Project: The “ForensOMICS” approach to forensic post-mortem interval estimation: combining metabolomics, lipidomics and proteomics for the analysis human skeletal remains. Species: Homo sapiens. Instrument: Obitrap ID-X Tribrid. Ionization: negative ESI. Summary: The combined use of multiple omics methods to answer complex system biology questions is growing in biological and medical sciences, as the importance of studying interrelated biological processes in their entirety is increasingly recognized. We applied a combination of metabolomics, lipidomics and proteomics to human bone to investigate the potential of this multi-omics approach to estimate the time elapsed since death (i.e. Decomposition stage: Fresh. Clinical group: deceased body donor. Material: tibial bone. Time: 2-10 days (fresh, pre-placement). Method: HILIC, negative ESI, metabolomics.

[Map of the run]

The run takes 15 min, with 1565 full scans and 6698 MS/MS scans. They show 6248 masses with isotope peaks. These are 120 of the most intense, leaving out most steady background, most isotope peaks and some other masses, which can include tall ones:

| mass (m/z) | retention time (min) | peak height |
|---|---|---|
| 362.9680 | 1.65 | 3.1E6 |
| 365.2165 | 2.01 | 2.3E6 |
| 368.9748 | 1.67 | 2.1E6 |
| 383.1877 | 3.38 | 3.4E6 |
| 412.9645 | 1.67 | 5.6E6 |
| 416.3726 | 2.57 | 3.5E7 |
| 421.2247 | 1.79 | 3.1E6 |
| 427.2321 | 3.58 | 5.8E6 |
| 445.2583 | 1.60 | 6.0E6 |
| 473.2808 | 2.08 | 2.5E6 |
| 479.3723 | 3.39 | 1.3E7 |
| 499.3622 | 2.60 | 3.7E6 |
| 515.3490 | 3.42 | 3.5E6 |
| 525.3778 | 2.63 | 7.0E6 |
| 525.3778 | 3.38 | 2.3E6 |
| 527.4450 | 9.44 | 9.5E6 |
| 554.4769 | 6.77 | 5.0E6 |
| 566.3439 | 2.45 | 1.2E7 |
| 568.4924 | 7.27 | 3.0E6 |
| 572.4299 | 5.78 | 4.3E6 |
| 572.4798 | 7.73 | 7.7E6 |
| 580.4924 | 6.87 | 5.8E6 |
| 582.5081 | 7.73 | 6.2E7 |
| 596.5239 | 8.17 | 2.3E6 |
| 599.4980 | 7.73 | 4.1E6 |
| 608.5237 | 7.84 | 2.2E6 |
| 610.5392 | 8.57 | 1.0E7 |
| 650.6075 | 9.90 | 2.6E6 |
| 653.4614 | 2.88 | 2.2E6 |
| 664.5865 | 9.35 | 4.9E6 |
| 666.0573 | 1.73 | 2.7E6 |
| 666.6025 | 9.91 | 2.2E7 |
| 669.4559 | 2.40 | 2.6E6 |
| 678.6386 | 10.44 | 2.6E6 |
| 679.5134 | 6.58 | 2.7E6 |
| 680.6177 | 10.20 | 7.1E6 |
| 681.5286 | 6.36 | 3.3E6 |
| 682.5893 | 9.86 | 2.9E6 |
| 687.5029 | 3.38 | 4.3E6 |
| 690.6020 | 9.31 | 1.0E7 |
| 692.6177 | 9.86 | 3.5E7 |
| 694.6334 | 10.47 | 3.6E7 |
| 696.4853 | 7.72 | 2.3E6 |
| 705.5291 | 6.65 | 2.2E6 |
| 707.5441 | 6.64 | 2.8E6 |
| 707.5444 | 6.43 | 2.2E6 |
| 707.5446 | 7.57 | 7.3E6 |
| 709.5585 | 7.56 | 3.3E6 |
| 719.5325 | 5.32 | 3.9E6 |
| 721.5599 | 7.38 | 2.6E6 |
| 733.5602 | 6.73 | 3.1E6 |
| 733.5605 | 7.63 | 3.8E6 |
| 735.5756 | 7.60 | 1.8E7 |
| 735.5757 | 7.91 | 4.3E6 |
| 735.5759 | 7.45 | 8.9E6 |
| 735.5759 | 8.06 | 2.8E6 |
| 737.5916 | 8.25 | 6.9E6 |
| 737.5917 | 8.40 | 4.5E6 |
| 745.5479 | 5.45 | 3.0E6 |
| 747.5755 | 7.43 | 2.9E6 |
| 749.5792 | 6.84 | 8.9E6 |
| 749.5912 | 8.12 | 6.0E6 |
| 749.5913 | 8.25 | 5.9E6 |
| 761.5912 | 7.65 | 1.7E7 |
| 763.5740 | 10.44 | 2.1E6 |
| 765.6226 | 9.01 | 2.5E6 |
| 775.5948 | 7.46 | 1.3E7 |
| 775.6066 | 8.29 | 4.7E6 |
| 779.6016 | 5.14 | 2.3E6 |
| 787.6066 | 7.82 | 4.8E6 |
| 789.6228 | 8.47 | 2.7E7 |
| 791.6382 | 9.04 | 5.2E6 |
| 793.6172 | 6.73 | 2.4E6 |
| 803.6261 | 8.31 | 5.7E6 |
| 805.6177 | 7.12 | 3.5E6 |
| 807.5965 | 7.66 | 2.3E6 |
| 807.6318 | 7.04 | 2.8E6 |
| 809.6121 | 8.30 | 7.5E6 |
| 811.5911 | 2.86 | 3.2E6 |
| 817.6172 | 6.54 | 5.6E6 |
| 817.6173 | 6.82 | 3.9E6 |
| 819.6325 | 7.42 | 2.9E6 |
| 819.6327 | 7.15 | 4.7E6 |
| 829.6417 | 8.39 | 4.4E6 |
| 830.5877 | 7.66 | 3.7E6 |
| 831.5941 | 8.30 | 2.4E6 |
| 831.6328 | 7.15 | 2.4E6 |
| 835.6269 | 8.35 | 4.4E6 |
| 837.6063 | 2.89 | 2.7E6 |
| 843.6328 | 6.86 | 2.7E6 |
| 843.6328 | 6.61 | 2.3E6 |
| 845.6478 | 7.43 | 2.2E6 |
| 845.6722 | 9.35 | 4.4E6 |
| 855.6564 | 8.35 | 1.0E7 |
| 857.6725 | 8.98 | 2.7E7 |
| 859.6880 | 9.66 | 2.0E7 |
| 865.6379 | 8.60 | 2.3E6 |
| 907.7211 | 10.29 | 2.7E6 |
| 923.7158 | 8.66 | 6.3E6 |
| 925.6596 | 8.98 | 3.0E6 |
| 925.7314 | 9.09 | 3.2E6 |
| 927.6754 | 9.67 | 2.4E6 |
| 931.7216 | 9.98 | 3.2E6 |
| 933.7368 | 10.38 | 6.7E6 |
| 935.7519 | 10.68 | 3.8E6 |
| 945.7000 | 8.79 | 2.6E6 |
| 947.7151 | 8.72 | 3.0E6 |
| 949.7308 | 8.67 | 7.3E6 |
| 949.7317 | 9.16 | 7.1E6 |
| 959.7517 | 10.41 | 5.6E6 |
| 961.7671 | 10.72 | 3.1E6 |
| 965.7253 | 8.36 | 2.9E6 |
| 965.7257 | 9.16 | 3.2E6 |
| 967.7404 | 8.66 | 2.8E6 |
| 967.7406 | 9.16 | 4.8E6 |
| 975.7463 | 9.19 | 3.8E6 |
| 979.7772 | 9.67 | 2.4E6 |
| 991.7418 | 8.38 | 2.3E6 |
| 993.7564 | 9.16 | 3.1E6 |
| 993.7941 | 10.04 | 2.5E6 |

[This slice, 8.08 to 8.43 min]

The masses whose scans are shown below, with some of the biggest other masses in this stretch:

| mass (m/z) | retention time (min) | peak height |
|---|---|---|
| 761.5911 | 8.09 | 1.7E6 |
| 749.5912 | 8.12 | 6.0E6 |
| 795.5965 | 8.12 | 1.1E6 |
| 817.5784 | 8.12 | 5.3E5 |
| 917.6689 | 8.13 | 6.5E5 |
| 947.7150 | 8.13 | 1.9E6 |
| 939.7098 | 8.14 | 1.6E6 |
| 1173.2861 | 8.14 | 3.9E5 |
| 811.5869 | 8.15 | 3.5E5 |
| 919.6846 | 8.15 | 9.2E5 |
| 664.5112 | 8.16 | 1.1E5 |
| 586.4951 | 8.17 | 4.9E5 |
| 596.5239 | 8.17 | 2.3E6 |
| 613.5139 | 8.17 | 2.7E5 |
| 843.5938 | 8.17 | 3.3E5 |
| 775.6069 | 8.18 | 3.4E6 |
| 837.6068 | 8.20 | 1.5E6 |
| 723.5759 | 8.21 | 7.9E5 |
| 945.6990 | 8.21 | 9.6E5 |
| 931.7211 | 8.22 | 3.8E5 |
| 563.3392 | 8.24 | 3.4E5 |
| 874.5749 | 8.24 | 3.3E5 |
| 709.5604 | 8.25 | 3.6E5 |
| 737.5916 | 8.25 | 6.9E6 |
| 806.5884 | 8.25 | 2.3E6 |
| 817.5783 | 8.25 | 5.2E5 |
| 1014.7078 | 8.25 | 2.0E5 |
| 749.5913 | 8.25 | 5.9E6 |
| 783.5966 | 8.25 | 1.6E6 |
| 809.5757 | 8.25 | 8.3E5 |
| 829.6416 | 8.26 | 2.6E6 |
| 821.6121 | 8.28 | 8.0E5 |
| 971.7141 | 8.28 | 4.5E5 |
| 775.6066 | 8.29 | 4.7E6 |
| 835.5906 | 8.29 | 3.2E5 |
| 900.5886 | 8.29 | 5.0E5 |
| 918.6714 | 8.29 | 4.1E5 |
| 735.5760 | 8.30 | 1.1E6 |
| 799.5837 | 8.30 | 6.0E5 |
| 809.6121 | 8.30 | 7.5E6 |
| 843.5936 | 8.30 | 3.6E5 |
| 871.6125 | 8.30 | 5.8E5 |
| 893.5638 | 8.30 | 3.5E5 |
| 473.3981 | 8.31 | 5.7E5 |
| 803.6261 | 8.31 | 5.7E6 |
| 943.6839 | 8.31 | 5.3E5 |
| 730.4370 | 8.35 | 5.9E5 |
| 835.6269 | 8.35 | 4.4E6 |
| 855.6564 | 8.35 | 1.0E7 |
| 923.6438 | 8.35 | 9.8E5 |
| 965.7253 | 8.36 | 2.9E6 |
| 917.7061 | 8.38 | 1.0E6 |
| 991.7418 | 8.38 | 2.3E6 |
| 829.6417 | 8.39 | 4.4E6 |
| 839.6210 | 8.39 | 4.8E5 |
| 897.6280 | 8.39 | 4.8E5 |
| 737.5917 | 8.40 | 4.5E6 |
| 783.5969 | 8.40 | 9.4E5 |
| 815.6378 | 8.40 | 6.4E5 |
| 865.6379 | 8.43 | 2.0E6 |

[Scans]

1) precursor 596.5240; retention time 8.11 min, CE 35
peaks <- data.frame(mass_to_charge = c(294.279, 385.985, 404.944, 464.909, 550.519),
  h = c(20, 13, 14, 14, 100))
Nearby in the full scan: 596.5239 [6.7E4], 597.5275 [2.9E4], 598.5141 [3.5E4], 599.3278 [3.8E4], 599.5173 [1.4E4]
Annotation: Ion formula C36H70NO5-; adduct and structure open. (p = 0.99).
Annotated peaks:
294.279: C19H36NO-
550.519: C35H68NO3-

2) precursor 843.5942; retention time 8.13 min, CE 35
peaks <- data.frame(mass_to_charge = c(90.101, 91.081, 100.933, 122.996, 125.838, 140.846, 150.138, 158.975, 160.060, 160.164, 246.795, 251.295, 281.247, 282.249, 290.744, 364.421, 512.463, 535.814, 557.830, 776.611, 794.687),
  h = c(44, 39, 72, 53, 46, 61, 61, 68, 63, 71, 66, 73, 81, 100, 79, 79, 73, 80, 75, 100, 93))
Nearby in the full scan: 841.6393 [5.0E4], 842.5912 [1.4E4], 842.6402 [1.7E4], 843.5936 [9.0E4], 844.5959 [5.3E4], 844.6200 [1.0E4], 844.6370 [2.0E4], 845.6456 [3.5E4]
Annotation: Tentative composition C48H84NaO10-. Another ion of the same compound would help confirm this. Some main peaks are unassigned, so the spectrum may be mixed.

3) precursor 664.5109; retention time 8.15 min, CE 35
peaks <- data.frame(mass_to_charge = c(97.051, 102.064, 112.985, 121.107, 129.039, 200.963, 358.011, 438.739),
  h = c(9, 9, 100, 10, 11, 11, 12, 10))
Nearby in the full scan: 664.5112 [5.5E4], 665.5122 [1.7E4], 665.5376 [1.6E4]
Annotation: Elutes with scan 1, and together they fit one molecule, C35H69NO3, as [M+HCOO]- there and [M+HCOO+HCOONa]- here. That would make the ion C37H71NNaO7-.
Annotated peaks:
112.985: C2H2NaO4-

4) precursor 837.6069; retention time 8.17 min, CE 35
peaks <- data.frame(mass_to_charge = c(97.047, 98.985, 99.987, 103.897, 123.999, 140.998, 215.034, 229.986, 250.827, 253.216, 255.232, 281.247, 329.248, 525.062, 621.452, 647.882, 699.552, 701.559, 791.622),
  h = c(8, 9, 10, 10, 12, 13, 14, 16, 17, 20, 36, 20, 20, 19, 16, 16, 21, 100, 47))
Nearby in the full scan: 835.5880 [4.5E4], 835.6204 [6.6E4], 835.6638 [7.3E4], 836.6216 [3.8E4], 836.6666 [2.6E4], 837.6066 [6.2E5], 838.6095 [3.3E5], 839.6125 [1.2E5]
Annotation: Tentative composition C45H87N2NaO8P-. Another ion of the same compound would help confirm this. (p = 0.77).
Annotated peaks:
253.216: C16H29O2-
255.232: C16H31O2-
281.247: C18H33O2-

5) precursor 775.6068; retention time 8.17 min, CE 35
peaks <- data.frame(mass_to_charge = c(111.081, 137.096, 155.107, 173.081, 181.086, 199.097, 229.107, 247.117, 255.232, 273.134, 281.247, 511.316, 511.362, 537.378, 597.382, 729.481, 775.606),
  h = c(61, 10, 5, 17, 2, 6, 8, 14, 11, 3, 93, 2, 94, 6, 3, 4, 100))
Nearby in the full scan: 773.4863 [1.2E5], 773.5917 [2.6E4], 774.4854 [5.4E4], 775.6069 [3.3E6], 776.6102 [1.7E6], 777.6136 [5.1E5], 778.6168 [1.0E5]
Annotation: Tentative composition C47H83O8-.
Annotated peaks:
111.081: C7H11O-
137.096: C9H13O-
155.107: C9H15O2-
173.081: C8H13O4-
199.097: C10H15O4-
229.107: C11H17O5-
247.117: C11H19O6-
255.232: C16H31O2-
281.247: C18H33O2-
511.362: C29H51O7-
537.378: C31H53O7-
775.606: C47H83O8- (precursor)

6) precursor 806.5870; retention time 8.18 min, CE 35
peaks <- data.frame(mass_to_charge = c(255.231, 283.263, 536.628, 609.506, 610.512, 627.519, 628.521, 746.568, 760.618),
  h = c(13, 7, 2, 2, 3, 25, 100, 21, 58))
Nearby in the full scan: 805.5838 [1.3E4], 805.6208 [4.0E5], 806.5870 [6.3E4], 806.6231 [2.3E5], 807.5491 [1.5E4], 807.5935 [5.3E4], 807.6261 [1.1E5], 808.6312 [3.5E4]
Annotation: Probably PC 34:0, C42H84NO8P, as [M+HCOO]-. This scan alone may not settle the call. (p = 0.87) The spectrum may be mixed.
Annotated peaks:
255.231: C16H31O2-
283.263: C18H35O2-
627.519: C37H71O7-
746.568: C41H81NO8P-

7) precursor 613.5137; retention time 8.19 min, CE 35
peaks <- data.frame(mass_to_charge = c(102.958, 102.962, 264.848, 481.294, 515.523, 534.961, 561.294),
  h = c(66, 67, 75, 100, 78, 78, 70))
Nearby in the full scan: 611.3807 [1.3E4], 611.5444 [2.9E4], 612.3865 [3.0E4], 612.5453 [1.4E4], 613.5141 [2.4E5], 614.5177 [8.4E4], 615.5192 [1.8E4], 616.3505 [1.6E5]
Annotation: Comes out with scan 1, and together they fit one molecule, C35H69NO3, as [M+HCOO]- there and [M+NO3]- here. Going by this scan only: Reads as inorganic or metal-containing ion. (p = 0.65)

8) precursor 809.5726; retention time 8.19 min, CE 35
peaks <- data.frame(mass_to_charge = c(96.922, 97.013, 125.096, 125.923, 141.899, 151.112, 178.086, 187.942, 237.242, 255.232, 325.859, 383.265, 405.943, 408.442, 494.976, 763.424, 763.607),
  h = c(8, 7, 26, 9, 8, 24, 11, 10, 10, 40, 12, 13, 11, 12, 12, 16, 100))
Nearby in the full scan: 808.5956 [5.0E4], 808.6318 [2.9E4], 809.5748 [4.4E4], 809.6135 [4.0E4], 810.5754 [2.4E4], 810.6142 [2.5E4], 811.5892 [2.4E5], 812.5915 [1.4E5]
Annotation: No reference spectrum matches. No confident formula.

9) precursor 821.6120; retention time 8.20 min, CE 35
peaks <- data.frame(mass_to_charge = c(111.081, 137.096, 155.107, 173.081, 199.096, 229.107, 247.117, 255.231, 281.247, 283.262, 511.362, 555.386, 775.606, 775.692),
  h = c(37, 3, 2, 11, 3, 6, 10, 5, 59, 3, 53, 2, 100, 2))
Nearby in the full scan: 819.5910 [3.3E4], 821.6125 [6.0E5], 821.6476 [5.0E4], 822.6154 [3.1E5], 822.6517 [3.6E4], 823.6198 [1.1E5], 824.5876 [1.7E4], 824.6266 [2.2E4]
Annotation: Tentative composition C48H85O10-. (p = 0.62).
Annotated peaks:
111.081: C7H11O-
173.081: C8H13O4-
229.107: C11H17O5-
247.117: C11H19O6-
255.231: C16H31O2-
281.247: C18H33O2-
511.362: C29H51O7-
775.606: C47H83O8-

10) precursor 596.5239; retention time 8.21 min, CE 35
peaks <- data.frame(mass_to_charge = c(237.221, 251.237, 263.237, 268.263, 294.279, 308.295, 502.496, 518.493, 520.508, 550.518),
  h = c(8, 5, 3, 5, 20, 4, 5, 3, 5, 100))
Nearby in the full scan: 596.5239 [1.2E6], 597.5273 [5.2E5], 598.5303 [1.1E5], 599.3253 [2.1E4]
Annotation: Level 3: C35H69NO3 | [M+HCOO]- | Cer 35:1;O2 or isomer.
Annotated peaks:
237.221: C16H29O-
251.237: C17H31O-
263.237: C18H31O-
268.263: C17H34NO-
294.279: C19H36NO-
502.496: C34H64NO-
520.508: C34H66NO2-
550.518: C35H68NO3-

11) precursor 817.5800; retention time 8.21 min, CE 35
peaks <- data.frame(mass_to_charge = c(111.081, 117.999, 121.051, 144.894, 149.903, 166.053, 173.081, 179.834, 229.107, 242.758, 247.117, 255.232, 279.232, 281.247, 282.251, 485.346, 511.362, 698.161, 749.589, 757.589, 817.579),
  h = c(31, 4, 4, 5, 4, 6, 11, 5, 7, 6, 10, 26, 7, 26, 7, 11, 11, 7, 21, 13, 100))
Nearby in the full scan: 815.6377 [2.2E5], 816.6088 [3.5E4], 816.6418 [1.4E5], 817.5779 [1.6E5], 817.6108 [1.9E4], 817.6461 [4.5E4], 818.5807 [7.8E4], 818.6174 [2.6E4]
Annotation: Likely formula C45H82O8 ([M-H+HCOONa]-, ion C46H82NaO10-). Another ion of the same compound would help confirm this. (p = 0.78).
Annotated peaks:
111.081: C7H11O-
121.051: C4H9O4-
173.081: C8H13O4-
229.107: C11H17O5-
247.117: C11H19O6-
255.232: C16H31O2-
279.232: C18H31O2-
281.247: C18H33O2-
485.346: C27H49O7-
511.362: C29H51O7-
817.579: C46H82NaO10- (precursor)

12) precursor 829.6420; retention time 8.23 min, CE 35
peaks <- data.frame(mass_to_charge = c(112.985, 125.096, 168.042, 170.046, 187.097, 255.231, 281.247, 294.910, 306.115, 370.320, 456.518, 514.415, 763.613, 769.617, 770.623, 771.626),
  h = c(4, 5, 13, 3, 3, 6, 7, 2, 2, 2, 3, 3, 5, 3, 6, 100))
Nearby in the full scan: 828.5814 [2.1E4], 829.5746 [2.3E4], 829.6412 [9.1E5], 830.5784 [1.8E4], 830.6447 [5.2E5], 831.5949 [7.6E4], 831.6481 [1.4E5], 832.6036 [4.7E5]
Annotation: Tentative composition C46H90N2O8P-.

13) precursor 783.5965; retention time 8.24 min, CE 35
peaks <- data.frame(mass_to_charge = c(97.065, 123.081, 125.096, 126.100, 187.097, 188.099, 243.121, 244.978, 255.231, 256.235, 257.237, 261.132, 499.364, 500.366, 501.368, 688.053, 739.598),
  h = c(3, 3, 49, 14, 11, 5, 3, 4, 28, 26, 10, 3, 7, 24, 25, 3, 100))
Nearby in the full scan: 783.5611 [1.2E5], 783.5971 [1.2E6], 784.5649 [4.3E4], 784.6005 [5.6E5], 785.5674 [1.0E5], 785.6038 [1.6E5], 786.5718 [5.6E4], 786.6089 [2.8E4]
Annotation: Ion formula C45H83O10-; adduct and structure open. Another ion of the same compound would help confirm this.

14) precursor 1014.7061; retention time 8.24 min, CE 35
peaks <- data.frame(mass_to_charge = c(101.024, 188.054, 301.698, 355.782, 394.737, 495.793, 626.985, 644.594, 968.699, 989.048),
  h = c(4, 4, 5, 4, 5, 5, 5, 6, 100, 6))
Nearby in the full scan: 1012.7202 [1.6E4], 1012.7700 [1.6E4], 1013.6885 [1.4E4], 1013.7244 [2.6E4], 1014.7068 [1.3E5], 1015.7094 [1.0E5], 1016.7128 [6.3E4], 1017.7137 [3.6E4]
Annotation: Tentative composition C55H100NO15-. (p = 0.65).
Annotated peaks:
101.024: C4H5O3-
644.594: C42H78NO3-
968.699: C54H98NO13-

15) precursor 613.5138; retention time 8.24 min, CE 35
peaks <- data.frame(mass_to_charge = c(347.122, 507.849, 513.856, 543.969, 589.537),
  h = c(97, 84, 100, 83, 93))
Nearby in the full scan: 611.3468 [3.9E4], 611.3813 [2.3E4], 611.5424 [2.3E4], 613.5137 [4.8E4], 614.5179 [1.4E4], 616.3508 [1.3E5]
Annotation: Elutes with scan 10, and together they fit one molecule, C35H69NO3, as [M+HCOO]- there and [M+NO3]- here. Going by this scan only: Reads as inorganic or metal-containing ion. (p = 0.65)

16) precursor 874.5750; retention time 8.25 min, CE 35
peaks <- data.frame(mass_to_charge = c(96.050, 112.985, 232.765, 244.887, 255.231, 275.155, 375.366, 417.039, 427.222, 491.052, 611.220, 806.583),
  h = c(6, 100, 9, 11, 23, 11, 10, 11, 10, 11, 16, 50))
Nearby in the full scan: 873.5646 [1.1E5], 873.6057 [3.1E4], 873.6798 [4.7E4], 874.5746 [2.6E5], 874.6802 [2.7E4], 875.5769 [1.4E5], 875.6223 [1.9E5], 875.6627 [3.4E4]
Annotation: Elutes with scan 6, and together they fit one molecule, C42H84NO8P, as [M+HCOO]- there and [M+HCOO+HCOONa]- here. The ion is then C44H86NNaO12P-.
Annotated peaks:
112.985: C2H2NaO4-
255.231: C16H31O2-

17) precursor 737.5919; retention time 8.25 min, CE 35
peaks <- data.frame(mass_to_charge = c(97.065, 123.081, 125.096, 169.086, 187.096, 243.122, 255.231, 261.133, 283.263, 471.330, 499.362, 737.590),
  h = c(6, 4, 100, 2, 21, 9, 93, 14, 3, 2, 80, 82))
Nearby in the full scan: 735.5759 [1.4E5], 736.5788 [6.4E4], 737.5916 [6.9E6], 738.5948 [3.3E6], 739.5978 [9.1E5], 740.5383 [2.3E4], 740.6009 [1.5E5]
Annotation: Tentative composition C44H81O8-.
Annotated peaks:
97.065: C6H9O-
123.081: C8H11O-
125.096: C8H13O-
187.096: C9H15O4-
243.122: C12H19O5-
255.231: C16H31O2-
261.133: C12H21O6-
499.362: C28H51O7-
737.590: C44H81O8- (precursor)

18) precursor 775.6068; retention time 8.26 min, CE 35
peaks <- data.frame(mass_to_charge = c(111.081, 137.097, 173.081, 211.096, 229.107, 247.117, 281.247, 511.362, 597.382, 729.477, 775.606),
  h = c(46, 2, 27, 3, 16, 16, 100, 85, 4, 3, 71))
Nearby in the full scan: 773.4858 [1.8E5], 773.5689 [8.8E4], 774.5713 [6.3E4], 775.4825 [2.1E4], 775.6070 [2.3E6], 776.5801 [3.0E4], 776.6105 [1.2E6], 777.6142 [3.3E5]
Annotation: Tentative composition C47H83O8-.
Annotated peaks:
111.081: C7H11O-
173.081: C8H13O4-
229.107: C11H17O5-
247.117: C11H19O6-
281.247: C18H33O2-
511.362: C29H51O7-
775.606: C47H83O8- (precursor)

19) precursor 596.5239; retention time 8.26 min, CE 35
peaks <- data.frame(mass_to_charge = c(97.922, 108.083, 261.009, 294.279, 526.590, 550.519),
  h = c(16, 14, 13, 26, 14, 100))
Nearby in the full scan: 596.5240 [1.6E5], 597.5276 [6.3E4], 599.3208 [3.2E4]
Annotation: Ion formula C36H70NO5-; adduct and structure open.

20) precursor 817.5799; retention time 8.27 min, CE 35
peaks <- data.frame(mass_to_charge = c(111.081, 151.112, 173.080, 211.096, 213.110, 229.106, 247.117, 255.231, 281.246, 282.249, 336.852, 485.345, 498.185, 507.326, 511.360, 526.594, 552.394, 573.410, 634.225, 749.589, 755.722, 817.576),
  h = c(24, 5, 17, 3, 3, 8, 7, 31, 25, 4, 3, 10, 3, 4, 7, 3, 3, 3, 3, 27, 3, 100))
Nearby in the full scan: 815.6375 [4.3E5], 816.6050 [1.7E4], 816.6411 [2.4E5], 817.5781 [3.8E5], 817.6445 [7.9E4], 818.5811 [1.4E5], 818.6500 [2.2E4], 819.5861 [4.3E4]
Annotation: Likely formula C45H82O8 ([M-H+HCOONa]-, ion C46H82NaO10-). Another ion of the same compound would help confirm this. (p = 0.76).
Annotated peaks:
111.081: C7H11O-
151.112: C10H15O-
173.080: C8H13O4-
211.096: C11H15O4-
213.110: C9H18NaO4-
229.106: C11H17O5-
247.117: C11H19O6-
255.231: C16H31O2-
281.246: C18H33O2-
485.345: C27H49O7-
573.410: C33H58NaO6-
817.576: C46H82NaO10- (precursor)

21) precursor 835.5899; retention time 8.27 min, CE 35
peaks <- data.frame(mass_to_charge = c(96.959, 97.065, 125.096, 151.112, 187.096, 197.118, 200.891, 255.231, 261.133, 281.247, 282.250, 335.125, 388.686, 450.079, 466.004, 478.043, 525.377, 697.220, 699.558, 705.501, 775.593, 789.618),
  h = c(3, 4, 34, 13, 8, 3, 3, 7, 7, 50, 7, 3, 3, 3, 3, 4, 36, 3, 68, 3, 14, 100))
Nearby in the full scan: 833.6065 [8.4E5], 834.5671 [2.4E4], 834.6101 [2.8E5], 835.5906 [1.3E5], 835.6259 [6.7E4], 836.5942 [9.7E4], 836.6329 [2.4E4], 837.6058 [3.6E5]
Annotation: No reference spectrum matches. No confident formula.

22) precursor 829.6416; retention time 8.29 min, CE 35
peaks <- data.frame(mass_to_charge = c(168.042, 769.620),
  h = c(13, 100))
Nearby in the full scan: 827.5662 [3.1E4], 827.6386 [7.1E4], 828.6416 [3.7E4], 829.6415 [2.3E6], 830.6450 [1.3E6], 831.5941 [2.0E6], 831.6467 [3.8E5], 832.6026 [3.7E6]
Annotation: Probably SM 40:2;O2, C45H89N2O6P, as [M+HCOO]-. (p = 0.86).
Annotated peaks:
168.042: C4H11NO4P-
769.620: C44H86N2O6P-

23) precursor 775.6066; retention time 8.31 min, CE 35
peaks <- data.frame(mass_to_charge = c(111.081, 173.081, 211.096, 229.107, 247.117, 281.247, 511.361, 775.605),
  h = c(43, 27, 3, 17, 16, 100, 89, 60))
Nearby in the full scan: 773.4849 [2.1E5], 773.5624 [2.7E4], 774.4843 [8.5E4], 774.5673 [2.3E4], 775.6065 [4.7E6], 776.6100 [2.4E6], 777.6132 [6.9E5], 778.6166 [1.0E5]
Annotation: Tentative composition C47H83O8-.
Annotated peaks:
111.081: C7H11O-
173.081: C8H13O4-
229.107: C11H17O5-
247.117: C11H19O6-
281.247: C18H33O2-
511.361: C29H51O7-
775.605: C47H83O8- (precursor)

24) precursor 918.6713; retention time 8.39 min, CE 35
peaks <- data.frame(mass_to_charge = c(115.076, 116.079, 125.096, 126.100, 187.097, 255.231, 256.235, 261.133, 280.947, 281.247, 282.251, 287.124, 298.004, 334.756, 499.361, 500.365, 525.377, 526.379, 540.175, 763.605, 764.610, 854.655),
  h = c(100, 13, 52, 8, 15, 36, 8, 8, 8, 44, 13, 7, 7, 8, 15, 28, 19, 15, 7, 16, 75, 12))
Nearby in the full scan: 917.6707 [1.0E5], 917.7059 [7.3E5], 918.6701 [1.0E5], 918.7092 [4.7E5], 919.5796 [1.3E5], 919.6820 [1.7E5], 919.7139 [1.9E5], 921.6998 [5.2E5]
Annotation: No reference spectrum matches. No confident formula. The spectrum may be mixed.

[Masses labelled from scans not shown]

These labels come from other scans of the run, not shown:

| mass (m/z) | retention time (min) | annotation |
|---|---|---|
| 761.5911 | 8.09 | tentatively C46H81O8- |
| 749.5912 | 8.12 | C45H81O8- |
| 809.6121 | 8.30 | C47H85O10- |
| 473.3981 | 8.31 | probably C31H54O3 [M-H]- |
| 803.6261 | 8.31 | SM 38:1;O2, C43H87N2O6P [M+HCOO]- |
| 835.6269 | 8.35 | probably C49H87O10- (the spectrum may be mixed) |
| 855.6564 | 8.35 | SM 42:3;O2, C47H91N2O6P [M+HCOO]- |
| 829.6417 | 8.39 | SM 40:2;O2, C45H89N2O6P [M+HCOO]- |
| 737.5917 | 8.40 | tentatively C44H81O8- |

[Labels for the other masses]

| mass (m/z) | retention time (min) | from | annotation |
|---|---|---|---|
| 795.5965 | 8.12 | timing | probably [M+HCOO]- of the molecule that gives 749.5912 (C45H82O8) |
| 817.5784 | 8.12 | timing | probably [M-H+HCOONa]- of the molecule that gives 749.5912 (C45H82O8) |
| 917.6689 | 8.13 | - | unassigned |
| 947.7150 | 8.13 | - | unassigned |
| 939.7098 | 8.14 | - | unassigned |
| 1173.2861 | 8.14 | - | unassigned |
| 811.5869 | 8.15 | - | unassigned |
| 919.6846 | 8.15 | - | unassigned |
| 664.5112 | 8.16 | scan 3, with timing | probably [M+HCOO+HCOONa]- of the molecule that gives 596.5239 (tentatively Cer 35:1;O2 or an isomer) |
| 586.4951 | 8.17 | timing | probably [M+Cl]- of the molecule that gives 596.5239 (tentatively Cer 35:1;O2 or an isomer) |
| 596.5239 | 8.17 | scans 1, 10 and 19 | tentatively Cer 35:1;O2 or an isomer, C35H69NO3 [M+HCOO]- |
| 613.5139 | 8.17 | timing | probably [M+NO3]- of the molecule that gives 596.5239 (tentatively Cer 35:1;O2 or an isomer) |
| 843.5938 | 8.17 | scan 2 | tentatively C48H84NaO10- (the spectrum may be mixed) |
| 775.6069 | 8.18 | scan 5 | tentatively C47H83O8- |
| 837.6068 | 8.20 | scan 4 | tentatively C45H87N2NaO8P- |
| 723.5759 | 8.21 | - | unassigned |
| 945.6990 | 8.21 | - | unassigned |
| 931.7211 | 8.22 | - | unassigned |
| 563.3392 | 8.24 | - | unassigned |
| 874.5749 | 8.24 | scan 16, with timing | probably [M+HCOO+HCOONa]- of the molecule that gives 806.5884 (likely PC 34:0) |
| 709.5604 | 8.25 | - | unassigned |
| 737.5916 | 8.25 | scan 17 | tentatively C44H81O8- |
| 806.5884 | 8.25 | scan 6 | likely PC 34:0, C42H84NO8P [M+HCOO]- (the spectrum may be mixed) |
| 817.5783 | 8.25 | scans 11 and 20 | probably C45H82O8 [M-H+HCOONa]- |
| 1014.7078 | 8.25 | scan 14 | tentatively C55H100NO15- |
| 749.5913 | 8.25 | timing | probably [M-H]- of the molecule that gives 817.5783 (C45H82O8) |
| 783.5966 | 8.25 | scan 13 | probably C45H83O10- |
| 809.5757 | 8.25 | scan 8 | unassigned |
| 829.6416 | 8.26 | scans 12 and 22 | likely SM 40:2;O2, C45H89N2O6P [M+HCOO]- |
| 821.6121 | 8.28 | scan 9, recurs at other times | tentatively C48H85O10- (perhaps background, or a peak's tail) |
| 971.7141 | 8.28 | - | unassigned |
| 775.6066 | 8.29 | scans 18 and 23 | tentatively C47H83O8- |
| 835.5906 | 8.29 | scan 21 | unassigned |
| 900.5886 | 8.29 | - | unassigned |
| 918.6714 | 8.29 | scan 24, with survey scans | probably an isotope peak of 917.6685 |
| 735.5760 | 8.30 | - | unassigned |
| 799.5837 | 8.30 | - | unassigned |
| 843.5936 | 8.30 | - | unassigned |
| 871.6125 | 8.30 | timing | probably [M+HCOO+HCOONa]- of the molecule that gives 803.6261 (SM 38:1;O2) |
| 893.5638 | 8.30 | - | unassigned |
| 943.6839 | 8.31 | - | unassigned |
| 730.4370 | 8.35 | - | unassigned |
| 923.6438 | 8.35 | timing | probably [M+HCOO+HCOONa]- of the molecule that gives 855.6564 (SM 42:3;O2) |
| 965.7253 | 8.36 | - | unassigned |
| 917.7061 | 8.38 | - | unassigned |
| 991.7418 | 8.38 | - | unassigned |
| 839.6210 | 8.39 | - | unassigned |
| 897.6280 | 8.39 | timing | probably [M+HCOO+HCOONa]- of the molecule that gives 829.6417 (SM 40:2;O2) |
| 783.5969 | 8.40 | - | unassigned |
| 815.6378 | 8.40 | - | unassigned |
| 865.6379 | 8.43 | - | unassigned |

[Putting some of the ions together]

- At 8.12 min, 3 masses probably come from one molecule, C45H82O8: 749.5912 [M-H]-, 795.5965 [M+HCOO]- and 817.5784 [M-H+HCOONa]-.
- At 8.17 min, 4 masses probably come from one molecule, tentatively Cer 35:1;O2 or an isomer (C35H69NO3): 596.5239 [M+HCOO]-, 586.4951 [M+Cl]-, 613.5139 [M+NO3]- and 664.5112 [M+HCOO+HCOONa]-.
- At 8.25 min, 2 masses probably come from one molecule, likely PC 34:0 (C42H84NO8P): 806.5884 [M+HCOO]- and 874.5749 [M+HCOO+HCOONa]-.
- At 8.25 min, 2 masses probably come from one molecule, C45H82O8: 817.5783 [M-H+HCOONa]- and 749.5913 [M-H]-.
- At 8.31 min, 2 masses probably come from one molecule, SM 38:1;O2 (C43H87N2O6P): 803.6261 [M+HCOO]- and 871.6125 [M+HCOO+HCOONa]-.
- At 8.35 min, 2 masses probably come from one molecule, SM 42:3;O2 (C47H91N2O6P): 855.6564 [M+HCOO]- and 923.6438 [M+HCOO+HCOONa]-.
- At 8.39 min, 2 masses probably come from one molecule, SM 40:2;O2 (C45H89N2O6P): 829.6417 [M+HCOO]- and 897.6280 [M+HCOO+HCOONa]-.